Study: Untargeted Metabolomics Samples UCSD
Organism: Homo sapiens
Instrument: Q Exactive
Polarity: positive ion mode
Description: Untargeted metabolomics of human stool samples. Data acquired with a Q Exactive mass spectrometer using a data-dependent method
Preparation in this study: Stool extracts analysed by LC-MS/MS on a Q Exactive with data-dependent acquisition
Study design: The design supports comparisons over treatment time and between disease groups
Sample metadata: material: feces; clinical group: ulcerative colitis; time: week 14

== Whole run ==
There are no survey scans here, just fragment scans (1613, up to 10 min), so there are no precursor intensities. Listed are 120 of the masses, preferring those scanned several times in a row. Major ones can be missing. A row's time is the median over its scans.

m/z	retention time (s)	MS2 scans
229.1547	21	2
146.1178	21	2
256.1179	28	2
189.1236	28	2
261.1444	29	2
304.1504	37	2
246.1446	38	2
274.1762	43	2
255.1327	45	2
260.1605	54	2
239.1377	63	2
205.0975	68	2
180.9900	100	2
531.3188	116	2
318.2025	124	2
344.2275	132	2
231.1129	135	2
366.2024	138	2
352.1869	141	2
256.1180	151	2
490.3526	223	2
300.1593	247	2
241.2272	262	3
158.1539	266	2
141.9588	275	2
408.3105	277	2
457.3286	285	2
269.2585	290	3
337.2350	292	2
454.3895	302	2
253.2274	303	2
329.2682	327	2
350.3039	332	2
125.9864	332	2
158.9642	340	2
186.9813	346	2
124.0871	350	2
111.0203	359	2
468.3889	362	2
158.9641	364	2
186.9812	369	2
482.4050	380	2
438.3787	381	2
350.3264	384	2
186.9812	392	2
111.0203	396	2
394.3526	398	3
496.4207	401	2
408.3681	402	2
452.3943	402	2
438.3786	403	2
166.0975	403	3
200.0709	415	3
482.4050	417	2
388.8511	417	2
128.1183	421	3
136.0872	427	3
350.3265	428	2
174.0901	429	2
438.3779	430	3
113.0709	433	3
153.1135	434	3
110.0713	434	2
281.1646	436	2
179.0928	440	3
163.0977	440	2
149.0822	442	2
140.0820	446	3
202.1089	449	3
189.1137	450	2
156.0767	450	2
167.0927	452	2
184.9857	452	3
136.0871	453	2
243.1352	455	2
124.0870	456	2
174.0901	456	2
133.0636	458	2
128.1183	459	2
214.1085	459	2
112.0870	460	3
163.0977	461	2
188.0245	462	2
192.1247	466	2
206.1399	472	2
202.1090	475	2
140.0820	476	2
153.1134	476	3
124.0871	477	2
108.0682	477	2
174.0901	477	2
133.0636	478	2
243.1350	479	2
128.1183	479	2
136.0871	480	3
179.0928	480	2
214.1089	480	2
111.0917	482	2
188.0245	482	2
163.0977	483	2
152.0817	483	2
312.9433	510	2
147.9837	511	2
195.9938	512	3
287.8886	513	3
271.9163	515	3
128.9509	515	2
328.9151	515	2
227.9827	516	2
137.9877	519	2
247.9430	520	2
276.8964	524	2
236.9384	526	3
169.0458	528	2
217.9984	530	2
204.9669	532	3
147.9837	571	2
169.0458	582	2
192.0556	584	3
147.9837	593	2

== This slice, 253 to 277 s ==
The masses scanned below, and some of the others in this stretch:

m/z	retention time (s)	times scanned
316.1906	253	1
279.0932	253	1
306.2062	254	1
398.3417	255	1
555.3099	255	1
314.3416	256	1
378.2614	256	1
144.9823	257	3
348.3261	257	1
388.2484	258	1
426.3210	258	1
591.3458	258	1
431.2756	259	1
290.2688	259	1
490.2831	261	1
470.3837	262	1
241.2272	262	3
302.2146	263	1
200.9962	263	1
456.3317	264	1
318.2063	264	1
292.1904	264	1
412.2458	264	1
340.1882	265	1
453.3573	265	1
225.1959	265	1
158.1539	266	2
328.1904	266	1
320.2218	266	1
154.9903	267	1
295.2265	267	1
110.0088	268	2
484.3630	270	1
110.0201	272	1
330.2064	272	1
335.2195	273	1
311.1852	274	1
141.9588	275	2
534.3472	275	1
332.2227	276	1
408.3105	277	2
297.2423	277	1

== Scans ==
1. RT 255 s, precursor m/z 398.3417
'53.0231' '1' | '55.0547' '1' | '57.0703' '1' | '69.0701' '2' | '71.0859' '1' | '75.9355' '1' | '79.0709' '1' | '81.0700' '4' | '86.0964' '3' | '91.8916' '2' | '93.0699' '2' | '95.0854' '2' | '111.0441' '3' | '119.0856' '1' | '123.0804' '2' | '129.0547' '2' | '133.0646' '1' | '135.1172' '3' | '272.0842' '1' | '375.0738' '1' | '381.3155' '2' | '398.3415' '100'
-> Ion formula probably C27H44NO+.
Structure candidates for C27H43NO [M+H]+, most likely first:
  CC(C)CCCC(C)C1CCC2C3NC(=O)C=C4C=CCCC4(C)C3CCC12C: 8%
  CC(CCCC(C)(C)N)C1CCC2C3C(=O)C=C4C=CCCC4(C)C3CCC12C: 7%
  CC(C)CCCC(C)C1CCC2C3C=CC4=CC(=NO)CCC4(C)C3CCC12C: 7%
  CC(CCCC(C)(C)N)C1CCC2C3C=CC4=CC(=O)CCC4(C)C3CCC12C: 4%
  not listed: 74%
Fragment ions:
  398.3415 C27H44NO+ precursor
  381.3155 C27H41O+
  135.1172 C10H15+
  133.0646 C9H9O+
  123.0804 C8H11O+
  119.0856 C9H11+
  95.0854 C7H11+
  93.0699 C7H9+
  86.0964 C5H12N+
  81.0700 C6H9+
  71.0859 C5H11+
  69.0701 C5H9+
  57.0703 C4H9+
  55.0547 C4H7+

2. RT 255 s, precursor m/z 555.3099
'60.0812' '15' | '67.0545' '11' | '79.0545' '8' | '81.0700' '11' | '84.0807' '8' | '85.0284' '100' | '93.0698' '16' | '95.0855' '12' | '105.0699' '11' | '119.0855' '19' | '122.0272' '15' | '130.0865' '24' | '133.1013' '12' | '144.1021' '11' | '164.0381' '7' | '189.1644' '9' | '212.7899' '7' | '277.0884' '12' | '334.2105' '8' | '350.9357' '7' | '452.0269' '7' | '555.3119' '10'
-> Formula candidates: C28H47N2O7S+, score 0.57. If C28H47N2O7S+: assigned ions: 189.1644 C14H21+, 164.0381 C5H10NO3S+, 144.1021 C7H14NO2+, 133.1013 C10H13+, 130.0865 C6H12NO2+, 122.0272 C3H8NO2S+, 119.0855 C9H11+, 105.0699 C8H9+, 95.0855 C7H11+, 93.0698 C7H9+, 85.0284 C4H5O2+, 84.0807 C5H10N+, 81.0700 C6H9+, 79.0545 C6H7+, 67.0545 C5H7+, 60.0812 C3H10N+.

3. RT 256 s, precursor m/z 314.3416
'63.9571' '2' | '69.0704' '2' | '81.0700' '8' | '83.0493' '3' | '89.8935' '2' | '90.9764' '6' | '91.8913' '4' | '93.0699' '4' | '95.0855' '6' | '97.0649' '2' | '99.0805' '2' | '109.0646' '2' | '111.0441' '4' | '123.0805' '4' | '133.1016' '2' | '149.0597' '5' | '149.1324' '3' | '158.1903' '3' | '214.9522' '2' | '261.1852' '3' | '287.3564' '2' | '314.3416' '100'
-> Ion formula probably C20H44NO+.

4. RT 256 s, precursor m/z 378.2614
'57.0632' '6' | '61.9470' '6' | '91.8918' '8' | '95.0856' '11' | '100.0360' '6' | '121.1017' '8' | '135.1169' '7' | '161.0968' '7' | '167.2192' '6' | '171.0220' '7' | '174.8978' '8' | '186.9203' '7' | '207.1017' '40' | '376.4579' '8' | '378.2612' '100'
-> Ion formula probably C20H37NNaO4+. This scan alone may not settle the call.
Fragment ions:
  378.2612 C20H37NNaO4+ precursor
  207.1017 C12H15O3+
  161.0968 C11H13O+
  135.1169 C10H15+
  121.1017 C9H13+
  100.0360 C2H7NNaO2+
  95.0856 C7H11+

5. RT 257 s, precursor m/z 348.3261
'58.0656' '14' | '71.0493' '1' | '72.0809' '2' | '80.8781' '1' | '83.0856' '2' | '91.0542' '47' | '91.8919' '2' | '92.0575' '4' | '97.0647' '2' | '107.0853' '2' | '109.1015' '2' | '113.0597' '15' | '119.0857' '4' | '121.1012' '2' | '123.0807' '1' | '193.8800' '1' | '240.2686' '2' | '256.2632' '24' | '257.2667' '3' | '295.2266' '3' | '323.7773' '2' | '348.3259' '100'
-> Likely formula C23H42NO ([M]+, ion C23H42NO+). Class: Benzene and substituted derivatives.
Structure candidates for C23H42NO [M]+, most likely first:
  CCCCCCCCCCCCC(O)C[N+](C)(C)Cc1ccccc1 (in silico): 8%
  CC(O)CCCCCCCCCCCC[N+](C)(C)Cc1ccccc1 (in silico): 3%
  not listed: 89%
Fragment ions:
  348.3259 C23H42NO+ precursor
  256.2632 C16H34NO+
  240.2686 C16H34N+
  119.0857 C9H11+
  109.1015 C8H13+
  97.0647 C6H9O+
  91.0542 C7H7+
  72.0809 C4H10N+
  58.0656 C3H8N+

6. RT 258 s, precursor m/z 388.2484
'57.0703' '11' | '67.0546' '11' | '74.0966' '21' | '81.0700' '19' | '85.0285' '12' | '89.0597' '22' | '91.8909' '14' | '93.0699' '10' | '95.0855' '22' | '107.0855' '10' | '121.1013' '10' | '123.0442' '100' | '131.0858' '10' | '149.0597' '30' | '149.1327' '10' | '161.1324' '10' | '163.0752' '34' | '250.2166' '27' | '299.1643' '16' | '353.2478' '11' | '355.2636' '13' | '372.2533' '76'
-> Ion formula probably C23H34NO4+.
Fragment ions:
  299.1643 C19H23O3+
  250.2166 C16H28NO+
  163.0752 C10H11O2+
  161.1324 C12H17+
  149.1327 C11H17+
  149.0597 C9H9O2+
  131.0858 C10H11+
  123.0442 C7H7O2+
  121.1013 C9H13+
  107.0855 C8H11+
  95.0855 C7H11+
  93.0699 C7H9+
  85.0285 C4H5O2+
  81.0700 C6H9+
  74.0966 C4H12N+
  67.0546 C5H7+
  57.0703 C4H9+

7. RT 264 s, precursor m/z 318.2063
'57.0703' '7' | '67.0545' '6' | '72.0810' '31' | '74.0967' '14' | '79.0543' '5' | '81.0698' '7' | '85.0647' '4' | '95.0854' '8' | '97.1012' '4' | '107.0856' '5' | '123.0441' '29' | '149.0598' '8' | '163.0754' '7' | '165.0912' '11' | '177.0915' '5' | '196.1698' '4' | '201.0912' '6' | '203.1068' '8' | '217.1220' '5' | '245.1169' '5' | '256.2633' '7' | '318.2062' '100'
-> Ion formula C19H28NO3+; adduct and structure open.
Fragment ions:
  318.2062 C19H28NO3+ precursor
  245.1169 C15H17O3+
  217.1220 C14H17O2+
  203.1068 C13H15O2+
  201.0912 C13H13O2+
  196.1698 C12H22NO+
  177.0915 C11H13O2+
  165.0912 C10H13O2+
  163.0754 C10H11O2+
  149.0598 C9H9O2+
  123.0441 C7H7O2+
  107.0856 C8H11+
  97.1012 C7H13+
  95.0854 C7H11+
  85.0647 C5H9O+
  81.0698 C6H9+
  79.0543 C6H7+
  74.0967 C4H12N+
  72.0810 C4H10N+
  67.0545 C5H7+
  57.0703 C4H9+

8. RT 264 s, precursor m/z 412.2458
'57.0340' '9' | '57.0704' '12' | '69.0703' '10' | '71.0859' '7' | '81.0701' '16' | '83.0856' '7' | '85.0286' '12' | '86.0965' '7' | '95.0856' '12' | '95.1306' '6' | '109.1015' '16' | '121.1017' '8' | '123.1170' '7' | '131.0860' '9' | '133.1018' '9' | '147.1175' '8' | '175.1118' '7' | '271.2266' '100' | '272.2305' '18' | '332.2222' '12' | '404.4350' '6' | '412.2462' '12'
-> Level 3: LPE 13:0 | C18H38NO7P | [M+H]+.
Fragment ions:
  412.2462 C18H39NO7P+ precursor
  271.2266 C16H31O3+
  175.1118 C12H15O+
  147.1175 C11H15+
  133.1018 C10H13+
  131.0860 C10H11+
  123.1170 C9H15+
  121.1017 C9H13+
  109.1015 C8H13+
  95.0856 C7H11+
  85.0286 C4H5O2+
  83.0856 C6H11+
  81.0701 C6H9+
  71.0859 C5H11+
  69.0703 C5H9+
  57.0704 C4H9+
  57.0340 C3H5O+

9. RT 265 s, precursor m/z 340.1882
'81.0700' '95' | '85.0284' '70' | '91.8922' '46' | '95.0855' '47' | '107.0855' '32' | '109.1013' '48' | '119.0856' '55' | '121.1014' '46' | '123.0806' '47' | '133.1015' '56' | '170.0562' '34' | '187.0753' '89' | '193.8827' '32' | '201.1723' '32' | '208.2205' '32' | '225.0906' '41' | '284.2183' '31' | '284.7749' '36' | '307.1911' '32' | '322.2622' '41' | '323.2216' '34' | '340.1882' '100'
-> Ion formula C19H27NNaO3+; adduct and structure open. This ion alone may not settle the call.
Fragment ions:
  340.1882 C19H27NNaO3+ precursor
  187.0753 C12H11O2+
  133.1015 C10H13+
  123.0806 C8H11O+
  121.1014 C9H13+
  119.0856 C9H11+
  109.1013 C8H13+
  107.0855 C8H11+
  95.0855 C7H11+
  85.0284 C4H5O2+
  81.0700 C6H9+

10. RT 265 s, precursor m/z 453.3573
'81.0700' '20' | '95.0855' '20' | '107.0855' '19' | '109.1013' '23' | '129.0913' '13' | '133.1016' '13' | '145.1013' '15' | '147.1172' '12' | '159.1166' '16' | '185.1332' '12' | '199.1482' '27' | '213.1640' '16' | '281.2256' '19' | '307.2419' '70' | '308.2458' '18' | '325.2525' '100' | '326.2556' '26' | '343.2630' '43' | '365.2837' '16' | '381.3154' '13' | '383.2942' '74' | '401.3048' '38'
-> Ion formula C27H49O5+; adduct and structure open. Class: Steroids and steroid derivatives.
Fragment ions:
  401.3048 C26H41O3+
  383.2942 C26H39O2+
  381.3154 C27H41O+
  365.2837 C26H37O+
  213.1640 C16H21+
  199.1482 C15H19+
  185.1332 C14H17+
  159.1166 C12H15+
  147.1172 C11H15+
  145.1013 C11H13+
  133.1016 C10H13+
  129.0913 C7H13O2+
  109.1013 C8H13+
  107.0855 C8H11+
  95.0855 C7H11+
  81.0700 C6H9+

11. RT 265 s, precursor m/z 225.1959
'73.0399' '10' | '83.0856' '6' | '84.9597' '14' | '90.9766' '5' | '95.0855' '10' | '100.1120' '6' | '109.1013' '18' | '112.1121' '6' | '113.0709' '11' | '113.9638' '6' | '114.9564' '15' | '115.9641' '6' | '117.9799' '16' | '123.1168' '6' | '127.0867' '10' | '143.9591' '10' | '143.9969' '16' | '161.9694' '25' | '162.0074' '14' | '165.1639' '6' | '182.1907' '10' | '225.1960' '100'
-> Ion formula probably C13H25N2O+. The call may need more than this one scan.

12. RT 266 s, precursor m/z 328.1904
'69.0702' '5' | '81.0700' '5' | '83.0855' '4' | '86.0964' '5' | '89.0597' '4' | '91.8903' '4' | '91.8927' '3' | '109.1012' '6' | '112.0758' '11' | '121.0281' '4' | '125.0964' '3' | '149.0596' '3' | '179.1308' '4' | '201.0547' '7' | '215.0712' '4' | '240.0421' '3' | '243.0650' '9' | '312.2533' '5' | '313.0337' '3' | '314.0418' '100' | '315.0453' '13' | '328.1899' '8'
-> Ion formula probably C20H26NO3+. This ion alone may not settle the call. Much of the strong signal is not assigned to this ion.

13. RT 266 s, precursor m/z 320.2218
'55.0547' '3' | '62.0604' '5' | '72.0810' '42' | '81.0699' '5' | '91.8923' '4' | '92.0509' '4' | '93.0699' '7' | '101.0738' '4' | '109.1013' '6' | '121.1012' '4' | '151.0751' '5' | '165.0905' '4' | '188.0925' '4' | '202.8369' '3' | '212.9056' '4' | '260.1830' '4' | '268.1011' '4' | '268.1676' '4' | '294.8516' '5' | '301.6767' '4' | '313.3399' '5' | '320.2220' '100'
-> Ion formula C19H30NO3+; adduct and structure open.
Fragment ions:
  320.2220 C19H30NO3+ precursor
  165.0905 C10H13O2+
  151.0751 C9H11O2+
  121.1012 C9H13+
  109.1013 C8H13+
  93.0699 C7H9+
  81.0699 C6H9+
  72.0810 C4H10N+
  62.0604 C2H8NO+
  55.0547 C4H7+

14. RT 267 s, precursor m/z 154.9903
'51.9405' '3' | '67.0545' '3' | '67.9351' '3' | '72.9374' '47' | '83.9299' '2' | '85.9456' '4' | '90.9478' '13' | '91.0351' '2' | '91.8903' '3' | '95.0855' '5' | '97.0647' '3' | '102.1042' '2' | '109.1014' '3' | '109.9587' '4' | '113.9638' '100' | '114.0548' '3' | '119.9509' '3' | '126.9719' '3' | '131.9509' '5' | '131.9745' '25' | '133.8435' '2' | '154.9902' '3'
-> Likely inorganic or metal-containing ion.

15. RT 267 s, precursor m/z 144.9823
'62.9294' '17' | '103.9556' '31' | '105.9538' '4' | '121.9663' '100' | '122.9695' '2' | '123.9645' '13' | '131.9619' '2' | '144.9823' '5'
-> Likely inorganic or metal-containing ion.

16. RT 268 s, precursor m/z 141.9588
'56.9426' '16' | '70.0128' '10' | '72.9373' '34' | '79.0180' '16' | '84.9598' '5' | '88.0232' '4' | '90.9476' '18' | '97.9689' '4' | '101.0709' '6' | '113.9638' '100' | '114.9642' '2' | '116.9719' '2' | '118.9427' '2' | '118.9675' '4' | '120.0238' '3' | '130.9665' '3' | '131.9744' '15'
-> Likely inorganic or metal-containing ion.

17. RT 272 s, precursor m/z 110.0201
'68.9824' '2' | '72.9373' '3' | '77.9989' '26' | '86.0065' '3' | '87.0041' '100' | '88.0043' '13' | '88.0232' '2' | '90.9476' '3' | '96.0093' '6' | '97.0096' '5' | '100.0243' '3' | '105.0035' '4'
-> Likely inorganic or metal-containing ion. This scan alone may not settle the call.

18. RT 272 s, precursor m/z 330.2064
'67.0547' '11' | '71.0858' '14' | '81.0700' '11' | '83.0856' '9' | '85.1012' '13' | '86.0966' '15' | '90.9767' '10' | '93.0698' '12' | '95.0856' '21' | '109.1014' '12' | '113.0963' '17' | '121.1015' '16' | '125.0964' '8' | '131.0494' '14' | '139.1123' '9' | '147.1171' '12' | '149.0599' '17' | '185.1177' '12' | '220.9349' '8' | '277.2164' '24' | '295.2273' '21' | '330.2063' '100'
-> Ion formula probably C20H28NO3+.
Fragment ions:
  330.2063 C20H28NO3+ precursor
  185.1177 C10H17O3+
  149.0599 C9H9O2+
  147.1171 C11H15+
  139.1123 C9H15O+
  131.0494 C9H7O+
  125.0964 C8H13O+
  121.1015 C9H13+
  113.0963 C7H13O+
  109.1014 C8H13+
  95.0856 C7H11+
  93.0698 C7H9+
  86.0966 C5H12N+
  85.1012 C6H13+
  83.0856 C6H11+
  81.0700 C6H9+
  71.0858 C5H11+
  67.0547 C5H7+

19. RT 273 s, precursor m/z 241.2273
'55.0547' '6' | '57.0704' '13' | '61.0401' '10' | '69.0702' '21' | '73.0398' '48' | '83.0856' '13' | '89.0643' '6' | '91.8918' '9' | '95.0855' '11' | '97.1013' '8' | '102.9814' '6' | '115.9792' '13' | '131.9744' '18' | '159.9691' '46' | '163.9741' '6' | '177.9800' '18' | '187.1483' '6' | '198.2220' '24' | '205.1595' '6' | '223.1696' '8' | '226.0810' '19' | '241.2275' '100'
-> Ion formula C14H29N2O+; adduct and structure open. This scan alone may not settle the call.

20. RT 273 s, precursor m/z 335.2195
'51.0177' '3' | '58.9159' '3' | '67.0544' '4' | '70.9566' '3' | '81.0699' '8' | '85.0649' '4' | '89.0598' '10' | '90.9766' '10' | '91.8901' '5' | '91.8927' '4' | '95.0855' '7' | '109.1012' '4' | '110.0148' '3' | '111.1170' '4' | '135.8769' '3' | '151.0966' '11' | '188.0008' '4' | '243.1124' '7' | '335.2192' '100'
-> Ion formula probably C18H32NaO4+. This scan alone may not settle the call.
Fragment ions:
  335.2192 C18H32NaO4+ precursor
  151.0966 C6H15O4+
  111.1170 C8H15+
  109.1012 C8H13+
  95.0855 C7H11+
  85.0649 C5H9O+
  81.0699 C6H9+
  67.0544 C5H7+

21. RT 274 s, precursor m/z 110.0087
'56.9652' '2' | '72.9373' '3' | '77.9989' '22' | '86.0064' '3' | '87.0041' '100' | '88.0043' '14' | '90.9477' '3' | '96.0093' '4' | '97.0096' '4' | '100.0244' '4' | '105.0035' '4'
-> Probably not a sample metabolite as such: magnesium adduct ion, MgC3H4NO2+.

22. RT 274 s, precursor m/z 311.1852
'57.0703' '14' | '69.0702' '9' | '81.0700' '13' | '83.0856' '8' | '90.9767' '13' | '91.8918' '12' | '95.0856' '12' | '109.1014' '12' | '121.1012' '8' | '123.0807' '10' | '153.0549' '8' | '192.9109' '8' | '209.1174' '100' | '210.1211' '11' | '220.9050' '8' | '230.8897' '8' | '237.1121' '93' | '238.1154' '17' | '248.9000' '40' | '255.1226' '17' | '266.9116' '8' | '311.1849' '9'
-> Likely formula C17H26O5 ([M+H]+, ion C17H27O5+).
Fragment ions:
  311.1849 C17H27O5+ precursor
  255.1226 C13H19O5+
  237.1121 C13H17O4+
  209.1174 C12H17O3+
  153.0549 C8H9O3+
  123.0807 C8H11O+
  121.1012 C9H13+
  109.1014 C8H13+
  95.0856 C7H11+
  83.0856 C6H11+
  81.0700 C6H9+
  69.0702 C5H9+
  57.0703 C4H9+

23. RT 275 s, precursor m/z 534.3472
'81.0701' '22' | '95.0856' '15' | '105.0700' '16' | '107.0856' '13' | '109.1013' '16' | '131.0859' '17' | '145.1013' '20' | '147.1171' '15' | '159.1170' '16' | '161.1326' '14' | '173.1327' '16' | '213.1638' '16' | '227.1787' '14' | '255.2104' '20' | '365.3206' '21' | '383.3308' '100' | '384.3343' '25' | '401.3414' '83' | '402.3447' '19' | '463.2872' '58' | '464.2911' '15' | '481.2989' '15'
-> Likely formula C27H48O7S ([M+NH4]+, ion C27H52NO7S+). Class: Steroids and steroid derivatives.
Structure candidates for C27H48O7S [M+NH4]+, most likely first:
  CC(CCCC(C)C1CCC2C3C(O)CC4CC(O)CCC4(C)C3CC(O)C12C)COS(=O)(=O)O (in silico): 13%
  not listed: 87%
Fragment ions:
  481.2989 C27H45O5S+
  463.2872 C27H43O4S+
  255.2104 C19H27+
  227.1787 C17H23+
  213.1638 C16H21+
  173.1327 C13H17+
  161.1326 C12H17+
  159.1170 C12H15+
  147.1171 C11H15+
  145.1013 C11H13+
  131.0859 C10H11+
  109.1013 C8H13+
  107.0856 C8H11+
  105.0700 C8H9+
  95.0856 C7H11+
  81.0701 C6H9+

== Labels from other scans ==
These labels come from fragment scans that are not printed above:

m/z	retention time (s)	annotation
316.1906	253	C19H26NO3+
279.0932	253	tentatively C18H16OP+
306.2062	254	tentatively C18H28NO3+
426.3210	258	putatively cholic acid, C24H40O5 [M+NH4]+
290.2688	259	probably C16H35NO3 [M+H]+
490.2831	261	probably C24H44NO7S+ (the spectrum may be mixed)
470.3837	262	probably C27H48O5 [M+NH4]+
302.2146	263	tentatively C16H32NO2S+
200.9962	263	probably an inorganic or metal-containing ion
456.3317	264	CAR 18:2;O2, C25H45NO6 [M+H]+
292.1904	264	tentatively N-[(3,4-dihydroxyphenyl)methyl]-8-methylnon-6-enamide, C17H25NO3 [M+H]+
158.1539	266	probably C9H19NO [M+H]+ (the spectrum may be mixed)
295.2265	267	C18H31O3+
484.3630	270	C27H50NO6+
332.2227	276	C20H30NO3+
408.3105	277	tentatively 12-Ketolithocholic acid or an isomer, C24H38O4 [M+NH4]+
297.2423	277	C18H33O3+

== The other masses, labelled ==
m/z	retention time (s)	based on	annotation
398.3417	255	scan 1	tentatively C27H44NO+
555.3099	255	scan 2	unknown
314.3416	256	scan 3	tentatively C20H44NO+
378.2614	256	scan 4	tentatively C20H37NNaO4+
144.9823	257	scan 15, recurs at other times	probably an inorganic or metal-containing ion (perhaps background, or a peak's tail)
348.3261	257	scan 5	probably C23H42NO [M]+
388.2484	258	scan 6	tentatively C23H34NO4+
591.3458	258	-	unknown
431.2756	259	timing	probably [M+Na]+ of the molecule that gives 426.3210 (putatively cholic acid)
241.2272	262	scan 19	probably C14H29N2O+
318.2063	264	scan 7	C19H28NO3+
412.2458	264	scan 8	LPE 13:0, C18H38NO7P [M+H]+
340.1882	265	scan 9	probably C19H27NNaO3+
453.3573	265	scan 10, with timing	probably [M+H]+ of the molecule that gives 470.3837 (C27H48O5)
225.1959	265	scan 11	tentatively C13H25N2O+
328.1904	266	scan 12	tentatively C20H26NO3+ (the spectrum may be mixed)
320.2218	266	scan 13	C19H30NO3+
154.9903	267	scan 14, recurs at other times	probably an inorganic or metal-containing ion (perhaps background, or a peak's tail)
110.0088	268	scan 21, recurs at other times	probably a magnesium adduct ion (perhaps background, or a peak's tail)
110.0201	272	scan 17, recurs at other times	probably an inorganic or metal-containing ion (perhaps background, or a peak's tail)
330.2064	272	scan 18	tentatively C20H28NO3+
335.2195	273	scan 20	tentatively C18H32NaO4+
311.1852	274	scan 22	probably C17H26O5 [M+H]+
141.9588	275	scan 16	probably an inorganic or metal-containing ion
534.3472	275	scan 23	probably C27H48O7S [M+NH4]+

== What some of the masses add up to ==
- At 258 s, 2 masses probably come from one molecule, putatively cholic acid (C24H40O5): 426.3210 [M+NH4]+ and 431.2756 [M+Na]+.
- At 262 s, 2 masses probably come from one molecule, C27H48O5: 470.3837 [M+NH4]+ and 453.3573 [M+H]+.